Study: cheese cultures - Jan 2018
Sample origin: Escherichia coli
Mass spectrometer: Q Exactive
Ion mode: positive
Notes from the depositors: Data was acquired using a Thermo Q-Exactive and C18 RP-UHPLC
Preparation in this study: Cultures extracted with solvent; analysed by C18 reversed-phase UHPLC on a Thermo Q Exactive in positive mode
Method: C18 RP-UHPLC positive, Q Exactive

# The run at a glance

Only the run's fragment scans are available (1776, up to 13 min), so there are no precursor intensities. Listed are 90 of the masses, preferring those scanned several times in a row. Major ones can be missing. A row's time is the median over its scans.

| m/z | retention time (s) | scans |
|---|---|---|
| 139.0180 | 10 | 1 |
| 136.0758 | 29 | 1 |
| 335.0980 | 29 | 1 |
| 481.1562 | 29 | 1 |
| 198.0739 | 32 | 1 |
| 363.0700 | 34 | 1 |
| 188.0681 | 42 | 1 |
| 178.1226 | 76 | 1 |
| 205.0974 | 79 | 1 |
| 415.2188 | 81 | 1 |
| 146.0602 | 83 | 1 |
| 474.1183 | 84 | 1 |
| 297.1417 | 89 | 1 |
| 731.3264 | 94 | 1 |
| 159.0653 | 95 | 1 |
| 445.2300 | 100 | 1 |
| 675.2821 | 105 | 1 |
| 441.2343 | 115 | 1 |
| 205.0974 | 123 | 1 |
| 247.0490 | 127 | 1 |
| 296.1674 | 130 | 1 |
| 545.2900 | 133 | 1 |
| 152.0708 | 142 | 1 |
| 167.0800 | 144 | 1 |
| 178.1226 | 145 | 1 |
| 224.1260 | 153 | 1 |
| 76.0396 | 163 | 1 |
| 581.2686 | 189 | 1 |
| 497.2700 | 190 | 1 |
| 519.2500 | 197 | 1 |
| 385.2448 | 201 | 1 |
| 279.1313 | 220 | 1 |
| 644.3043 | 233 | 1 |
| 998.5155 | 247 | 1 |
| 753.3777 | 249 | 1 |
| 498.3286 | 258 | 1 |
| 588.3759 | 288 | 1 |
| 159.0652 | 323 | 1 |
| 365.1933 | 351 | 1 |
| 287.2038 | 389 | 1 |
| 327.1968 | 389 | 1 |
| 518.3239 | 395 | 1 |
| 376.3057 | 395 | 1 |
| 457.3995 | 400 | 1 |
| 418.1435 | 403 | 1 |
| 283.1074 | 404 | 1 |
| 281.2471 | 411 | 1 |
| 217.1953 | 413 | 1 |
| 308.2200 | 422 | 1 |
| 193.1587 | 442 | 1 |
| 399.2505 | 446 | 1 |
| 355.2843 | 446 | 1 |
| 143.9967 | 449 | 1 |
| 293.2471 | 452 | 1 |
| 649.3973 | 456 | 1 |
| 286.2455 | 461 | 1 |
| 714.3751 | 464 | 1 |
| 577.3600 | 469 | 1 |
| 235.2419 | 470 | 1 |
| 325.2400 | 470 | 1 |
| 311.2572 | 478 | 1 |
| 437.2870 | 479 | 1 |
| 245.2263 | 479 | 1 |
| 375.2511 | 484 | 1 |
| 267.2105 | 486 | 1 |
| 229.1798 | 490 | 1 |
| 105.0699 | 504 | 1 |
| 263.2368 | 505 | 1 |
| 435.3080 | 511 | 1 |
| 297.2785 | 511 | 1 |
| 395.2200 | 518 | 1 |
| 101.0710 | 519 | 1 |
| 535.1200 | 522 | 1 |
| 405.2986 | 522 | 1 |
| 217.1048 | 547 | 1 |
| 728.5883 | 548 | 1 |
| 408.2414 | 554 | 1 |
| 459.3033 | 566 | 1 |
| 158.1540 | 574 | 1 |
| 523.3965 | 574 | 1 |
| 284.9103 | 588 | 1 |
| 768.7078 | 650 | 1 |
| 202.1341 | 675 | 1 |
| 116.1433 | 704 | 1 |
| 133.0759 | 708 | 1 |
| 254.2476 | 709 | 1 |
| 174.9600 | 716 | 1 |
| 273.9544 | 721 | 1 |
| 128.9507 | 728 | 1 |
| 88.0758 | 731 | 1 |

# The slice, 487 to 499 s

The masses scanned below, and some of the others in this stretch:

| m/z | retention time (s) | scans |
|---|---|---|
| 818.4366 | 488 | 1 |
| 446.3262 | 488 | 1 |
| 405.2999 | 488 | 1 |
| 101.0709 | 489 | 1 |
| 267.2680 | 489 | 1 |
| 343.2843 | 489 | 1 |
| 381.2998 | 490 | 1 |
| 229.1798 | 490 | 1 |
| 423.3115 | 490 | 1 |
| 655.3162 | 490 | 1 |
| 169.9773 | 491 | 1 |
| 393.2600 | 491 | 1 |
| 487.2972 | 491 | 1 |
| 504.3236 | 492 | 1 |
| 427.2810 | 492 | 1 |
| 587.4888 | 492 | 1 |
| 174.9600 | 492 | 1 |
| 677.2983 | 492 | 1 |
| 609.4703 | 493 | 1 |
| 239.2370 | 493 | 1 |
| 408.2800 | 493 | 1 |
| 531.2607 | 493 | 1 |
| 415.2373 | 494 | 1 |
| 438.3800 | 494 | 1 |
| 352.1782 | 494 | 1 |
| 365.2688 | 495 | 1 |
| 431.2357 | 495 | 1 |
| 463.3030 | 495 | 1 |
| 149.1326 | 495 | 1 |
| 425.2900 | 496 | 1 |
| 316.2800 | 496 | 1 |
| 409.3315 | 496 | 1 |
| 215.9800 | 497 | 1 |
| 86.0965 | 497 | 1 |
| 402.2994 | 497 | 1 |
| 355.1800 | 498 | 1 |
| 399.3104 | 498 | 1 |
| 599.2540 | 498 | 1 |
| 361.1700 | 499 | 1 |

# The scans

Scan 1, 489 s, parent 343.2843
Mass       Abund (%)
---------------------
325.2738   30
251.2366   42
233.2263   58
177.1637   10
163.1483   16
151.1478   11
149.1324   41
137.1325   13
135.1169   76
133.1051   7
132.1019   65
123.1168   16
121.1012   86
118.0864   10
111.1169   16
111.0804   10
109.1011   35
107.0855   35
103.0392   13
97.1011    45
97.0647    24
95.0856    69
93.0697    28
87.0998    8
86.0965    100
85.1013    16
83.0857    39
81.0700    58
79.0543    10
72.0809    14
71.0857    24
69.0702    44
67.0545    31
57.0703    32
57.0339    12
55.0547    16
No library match. Formula: undetermined. Neutral losses: H2O to 325.2738. By mass alone: 135.1169 C10H15+, 132.1019 C6H14NO2+, 121.1012 C9H13+, 95.0856 C7H11+, 86.0965 C5H12N+.

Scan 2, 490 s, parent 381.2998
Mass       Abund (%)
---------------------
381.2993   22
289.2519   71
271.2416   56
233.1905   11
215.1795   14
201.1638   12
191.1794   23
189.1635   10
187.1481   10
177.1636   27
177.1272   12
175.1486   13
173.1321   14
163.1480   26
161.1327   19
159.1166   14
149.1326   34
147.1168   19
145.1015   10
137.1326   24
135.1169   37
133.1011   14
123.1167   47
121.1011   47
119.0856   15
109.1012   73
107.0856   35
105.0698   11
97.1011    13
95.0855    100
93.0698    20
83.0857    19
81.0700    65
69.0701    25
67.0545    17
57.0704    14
Assigned product ions: 289.2519 C20H33O+, 109.1012 C8H13+, 95.0855 C7H11+. C23H41O4+; most likely C23H40O4 as [M+H]+. No structure assigned. Class: Glycerolipids.

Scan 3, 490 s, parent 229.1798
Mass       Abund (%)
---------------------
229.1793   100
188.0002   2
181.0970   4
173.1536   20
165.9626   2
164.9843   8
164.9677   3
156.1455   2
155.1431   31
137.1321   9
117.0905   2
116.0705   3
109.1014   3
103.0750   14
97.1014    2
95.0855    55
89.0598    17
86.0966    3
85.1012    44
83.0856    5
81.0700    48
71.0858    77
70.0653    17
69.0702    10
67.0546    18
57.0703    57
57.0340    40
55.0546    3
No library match. Formula: undetermined. By mass alone: 95.0855 C7H11+, 85.1012 C6H13+, 81.0700 C6H9+, 71.0858 C5H11+, 57.0703 C4H9+.

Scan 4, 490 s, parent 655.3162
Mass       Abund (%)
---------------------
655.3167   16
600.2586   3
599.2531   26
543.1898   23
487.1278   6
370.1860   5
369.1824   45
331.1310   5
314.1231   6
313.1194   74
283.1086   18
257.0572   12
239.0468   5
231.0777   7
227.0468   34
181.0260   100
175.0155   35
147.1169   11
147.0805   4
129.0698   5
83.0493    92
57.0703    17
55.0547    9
Fragments: 369.1824 C19H30O5P+, 313.1194 C15H22O5P+, 181.0260 C5H10O5P+, 83.0493 C5H7O+. Ion formula probably C33H53O9P2+.
Candidates for C33H52O9P2 [M+H]+, with the chance of each:
CC(C)(C)c1ccc(OP(=O)(O)OCC2(CO)COP(=O)(Oc3ccc(C(C)(C)C)cc3C(C)(C)C)OC2)c(C(C)(C)C)c1 (in silico), p=0.13
not listed, p=0.87

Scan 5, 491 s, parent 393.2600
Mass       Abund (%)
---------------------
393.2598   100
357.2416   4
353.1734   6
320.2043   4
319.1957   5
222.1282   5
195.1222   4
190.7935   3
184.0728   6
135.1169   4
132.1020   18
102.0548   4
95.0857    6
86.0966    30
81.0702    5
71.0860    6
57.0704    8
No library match. Ranked ion formulas (unconfirmed): C18H37N2O7+ 0.15. By mass alone: 132.1020 C6H14NO2+, 95.0857 C7H11+, 86.0966 C5H12N+, 71.0860 C5H11+, 57.0704 C4H9+.

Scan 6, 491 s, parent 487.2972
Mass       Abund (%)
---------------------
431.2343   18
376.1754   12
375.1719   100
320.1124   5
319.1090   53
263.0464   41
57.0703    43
Assigned product ions: 431.2343 C25H36O4P+, 375.1719 C21H28O4P+, 319.1090 C17H20O4P+, 263.0464 C13H12O4P+, 57.0703 C4H9+. Tentatively CC(C)(C)c1cc2c(c(C(C)(C)C)c1)OP(=O)(O)Oc1c(cc(C(C)(C)C)cc1C(C)(C)C)C2 (C29H43O4P, [M+H]+). Class: Organic phosphoric acids and derivatives.
Candidates for C29H43O4P [M+H]+, with the chance of each:
CC(C)(C)c1cc2c(c(C(C)(C)C)c1)OP(=O)(O)Oc1c(cc(C(C)(C)C)cc1C(C)(C)C)C2, p=0.53
CC(C)(C)c1ccc2c(C(C)(C)C)c1Cc1c(C(C)(C)C)ccc(c1C(C)(C)C)OP(=O)(O)O2, p=0.04
COP1(=O)Oc2c(cc(C(C)(C)C)cc2C(C)(C)C)-c2cc(C(C)(C)C)cc(C(C)(C)C)c2O1, p=0.04
CC(C)(C)c1cc2c(c(C(C)(C)C)c1)Cc1c(cc(C(C)(C)C)cc1C(C)(C)C)OP(=O)(O)O2, p=0.04
not listed, p=0.35

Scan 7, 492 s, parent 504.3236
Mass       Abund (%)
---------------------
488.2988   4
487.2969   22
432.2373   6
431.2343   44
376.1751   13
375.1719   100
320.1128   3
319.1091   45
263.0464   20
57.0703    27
Elutes with scan 6, and the two masses fit one molecule, C29H43O4P, as [M+H]+ there and [M+NH4]+ here. Fragments: 431.2343 C25H36O4P+, 375.1719 C21H28O4P+, 319.1091 C17H20O4P+. Tentatively CC(C)(C)c1cc2c(c(C(C)(C)C)c1)OP(=O)(O)Oc1c(cc(C(C)(C)C)cc1C(C)(C)C)C2 (C29H43O4P, [M+NH4]+).
Candidates for C29H43O4P [M+NH4]+, with the chance of each:
CC(C)(C)c1cc2c(c(C(C)(C)C)c1)OP(=O)(O)Oc1c(cc(C(C)(C)C)cc1C(C)(C)C)C2, p=0.62
not listed, p=0.38

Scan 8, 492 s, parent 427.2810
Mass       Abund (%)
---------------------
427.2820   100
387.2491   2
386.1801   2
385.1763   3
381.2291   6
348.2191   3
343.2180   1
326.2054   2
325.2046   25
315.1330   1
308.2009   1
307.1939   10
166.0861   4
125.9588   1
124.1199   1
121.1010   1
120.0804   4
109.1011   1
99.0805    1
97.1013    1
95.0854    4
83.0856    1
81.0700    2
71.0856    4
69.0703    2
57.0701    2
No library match. Formula: undetermined. By mass alone: 120.0804 C8H10N+, 95.0854 C7H11+, 71.0856 C5H11+, 69.0703 C5H9+, 57.0701 C4H9+.

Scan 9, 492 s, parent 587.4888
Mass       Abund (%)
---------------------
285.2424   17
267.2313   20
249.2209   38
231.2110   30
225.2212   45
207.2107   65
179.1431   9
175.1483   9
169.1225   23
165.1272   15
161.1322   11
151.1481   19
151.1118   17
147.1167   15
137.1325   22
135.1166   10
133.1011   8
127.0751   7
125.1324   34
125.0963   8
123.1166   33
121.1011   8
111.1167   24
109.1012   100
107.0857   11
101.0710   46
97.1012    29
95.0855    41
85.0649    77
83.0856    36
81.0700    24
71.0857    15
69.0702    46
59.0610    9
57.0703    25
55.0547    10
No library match. Ranked ion formulas (unconfirmed): C34H67O7+ 0.87; C35H63N4O3+ 0.12. Top candidate: [M+H]+ of C34H66O7. By mass alone: 109.1012 C8H13+, 95.0855 C7H11+, 85.0649 C5H9O+, 69.0702 C5H9+.

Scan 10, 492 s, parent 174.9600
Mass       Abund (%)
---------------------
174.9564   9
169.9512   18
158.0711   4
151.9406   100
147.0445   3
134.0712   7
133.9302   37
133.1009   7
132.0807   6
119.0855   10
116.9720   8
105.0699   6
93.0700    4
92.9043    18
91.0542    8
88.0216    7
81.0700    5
Reads as inorganic or metal-containing ion. This scan alone may not settle the call.

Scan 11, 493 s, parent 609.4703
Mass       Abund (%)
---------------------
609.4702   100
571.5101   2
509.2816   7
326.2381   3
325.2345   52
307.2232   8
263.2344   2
Assigned product ions: 325.2345 C17H34NaO4+, 307.2232 C17H32NaO3+. Ion formula probably C34H66NaO7+.
Candidates for C34H66O7 [M+Na]+, with the chance of each:
CCCCCCCCCCCCCCC(O)(CO)C(=O)OC(=O)C(O)(CO)CCCCCCCCCCCCCC, p=0.12
CCCCCCCC(O)(CCCCCCC)C(O)C(=O)OC(=O)C(O)C(O)(CCCCCCC)CCCCCCC, p=0.04
not listed, p=0.84

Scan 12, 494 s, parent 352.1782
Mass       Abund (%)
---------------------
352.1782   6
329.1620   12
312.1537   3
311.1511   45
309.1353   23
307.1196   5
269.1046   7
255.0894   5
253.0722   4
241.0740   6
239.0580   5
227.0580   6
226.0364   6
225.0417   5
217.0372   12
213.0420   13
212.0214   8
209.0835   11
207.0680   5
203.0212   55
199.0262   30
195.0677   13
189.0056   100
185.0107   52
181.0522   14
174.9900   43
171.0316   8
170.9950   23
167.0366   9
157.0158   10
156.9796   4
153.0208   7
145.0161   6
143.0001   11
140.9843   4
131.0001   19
Reads as metal adduct ion.

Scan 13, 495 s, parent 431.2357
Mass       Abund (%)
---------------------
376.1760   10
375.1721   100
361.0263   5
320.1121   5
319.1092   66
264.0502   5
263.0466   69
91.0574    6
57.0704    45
Assigned product ions: 375.1721 C21H28O4P+, 319.1092 C17H20O4P+, 263.0466 C13H12O4P+, 57.0704 C4H9+. C25H36O4P+; most likely C25H35O4P as [M+H]+. No structure assigned. Class: Organic phosphoric acids and derivatives.

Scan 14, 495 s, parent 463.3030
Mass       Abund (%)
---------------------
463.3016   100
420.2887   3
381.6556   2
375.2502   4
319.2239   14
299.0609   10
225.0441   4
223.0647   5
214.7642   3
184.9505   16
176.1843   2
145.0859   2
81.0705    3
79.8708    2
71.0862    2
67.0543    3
Peaks explained: 375.2502 C21H36NaO4+, 319.2239 C18H32NaO3+, 81.0705 C6H9+. The ion is C25H44NaO6+.

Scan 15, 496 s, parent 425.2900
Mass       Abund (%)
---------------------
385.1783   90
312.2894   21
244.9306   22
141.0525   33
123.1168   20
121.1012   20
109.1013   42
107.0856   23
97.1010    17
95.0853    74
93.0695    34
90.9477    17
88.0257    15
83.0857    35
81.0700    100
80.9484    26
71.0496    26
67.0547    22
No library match. Formula: undetermined. By mass alone: 109.1013 C8H13+, 95.0853 C7H11+, 93.0695 C7H9+, 83.0857 C6H11+, 81.0700 C6H9+.

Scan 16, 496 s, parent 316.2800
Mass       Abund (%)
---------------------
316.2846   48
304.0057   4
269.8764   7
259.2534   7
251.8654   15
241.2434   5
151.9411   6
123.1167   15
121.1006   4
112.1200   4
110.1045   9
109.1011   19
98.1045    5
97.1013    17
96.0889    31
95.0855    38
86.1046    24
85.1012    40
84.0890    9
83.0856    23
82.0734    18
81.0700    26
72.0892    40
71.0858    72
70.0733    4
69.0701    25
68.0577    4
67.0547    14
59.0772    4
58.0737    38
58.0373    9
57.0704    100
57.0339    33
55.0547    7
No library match. Formula: undetermined. By mass alone: 95.0855 C7H11+, 85.1012 C6H13+, 71.0858 C5H11+, 57.0704 C4H9+, 57.0339 C3H5O+.

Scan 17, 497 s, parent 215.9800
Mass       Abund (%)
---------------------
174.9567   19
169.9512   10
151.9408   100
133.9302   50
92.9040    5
Reads as inorganic or metal-containing ion.

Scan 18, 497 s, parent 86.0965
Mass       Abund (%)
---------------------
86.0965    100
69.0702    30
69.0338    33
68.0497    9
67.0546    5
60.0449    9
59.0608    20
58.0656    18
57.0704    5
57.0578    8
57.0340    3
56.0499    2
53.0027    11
Fragments: 69.0702 C5H9+, 58.0656 C3H8N+, 57.0704 C4H9+, 56.0499 C3H6N+. C5H12N+; most likely C5H11N as [M+H]+. No structure assigned.

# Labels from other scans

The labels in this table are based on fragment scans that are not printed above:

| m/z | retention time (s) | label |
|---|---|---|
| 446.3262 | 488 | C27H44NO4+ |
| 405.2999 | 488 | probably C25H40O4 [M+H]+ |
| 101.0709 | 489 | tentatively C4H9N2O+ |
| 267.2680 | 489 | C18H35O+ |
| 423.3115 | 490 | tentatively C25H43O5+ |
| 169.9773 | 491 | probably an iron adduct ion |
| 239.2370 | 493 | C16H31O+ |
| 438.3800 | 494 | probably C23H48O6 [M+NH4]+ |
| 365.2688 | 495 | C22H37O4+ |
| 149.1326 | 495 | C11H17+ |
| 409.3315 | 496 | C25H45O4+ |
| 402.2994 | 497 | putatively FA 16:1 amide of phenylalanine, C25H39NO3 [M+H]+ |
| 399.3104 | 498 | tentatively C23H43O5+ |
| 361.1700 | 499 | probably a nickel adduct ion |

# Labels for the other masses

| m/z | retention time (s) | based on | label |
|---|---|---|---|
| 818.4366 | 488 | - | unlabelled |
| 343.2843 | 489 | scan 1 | unlabelled |
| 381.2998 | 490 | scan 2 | probably C23H40O4 [M+H]+ |
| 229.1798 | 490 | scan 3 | unlabelled |
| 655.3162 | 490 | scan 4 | tentatively C33H53O9P2+ |
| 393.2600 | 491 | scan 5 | unlabelled |
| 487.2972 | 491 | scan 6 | tentatively CC(C)(C)c1cc2c(c(C(C)(C)C)c1)OP(=O)(O)Oc1c(cc(C(C)(C)C)cc1C(C)(C)C)C2, C29H43O4P [M+H]+, usually a lab contaminant |
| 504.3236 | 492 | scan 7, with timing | probably [M+NH4]+ of the molecule that gives 487.2972 (C29H43O4P), usually a lab contaminant |
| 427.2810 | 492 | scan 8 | unlabelled |
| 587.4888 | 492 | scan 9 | unlabelled |
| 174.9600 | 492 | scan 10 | probably an inorganic or metal-containing ion |
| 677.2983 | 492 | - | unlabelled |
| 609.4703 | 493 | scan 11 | tentatively C34H66NaO7+ |
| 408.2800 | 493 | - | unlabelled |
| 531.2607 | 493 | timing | probably [M+2Na-H]+ of the molecule that gives 487.2972 (C29H43O4P), usually a lab contaminant |
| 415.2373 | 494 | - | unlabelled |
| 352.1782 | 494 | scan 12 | probably a metal adduct ion |
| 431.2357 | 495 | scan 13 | probably C25H35O4P [M+H]+ |
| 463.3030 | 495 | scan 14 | probably C25H44NaO6+ |
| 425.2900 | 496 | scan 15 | unlabelled |
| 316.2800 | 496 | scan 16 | unlabelled |
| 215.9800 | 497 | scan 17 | probably an inorganic or metal-containing ion |
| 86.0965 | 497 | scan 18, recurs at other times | probably C5H11N [M+H]+ (perhaps background, or a peak's tail) |
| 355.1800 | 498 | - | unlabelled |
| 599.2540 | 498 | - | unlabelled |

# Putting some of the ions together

- At 491 s, 3 masses probably come from one molecule, tentatively CC(C)(C)c1cc2c(c(C(C)(C)C)c1)OP(=O)(O)Oc1c(cc(C(C)(C)C)cc1C(C)(C)C)C2 (C29H43O4P), usually a lab contaminant: 487.2972 [M+H]+, 504.3236 [M+NH4]+ and 531.2607 [M+2Na-H]+.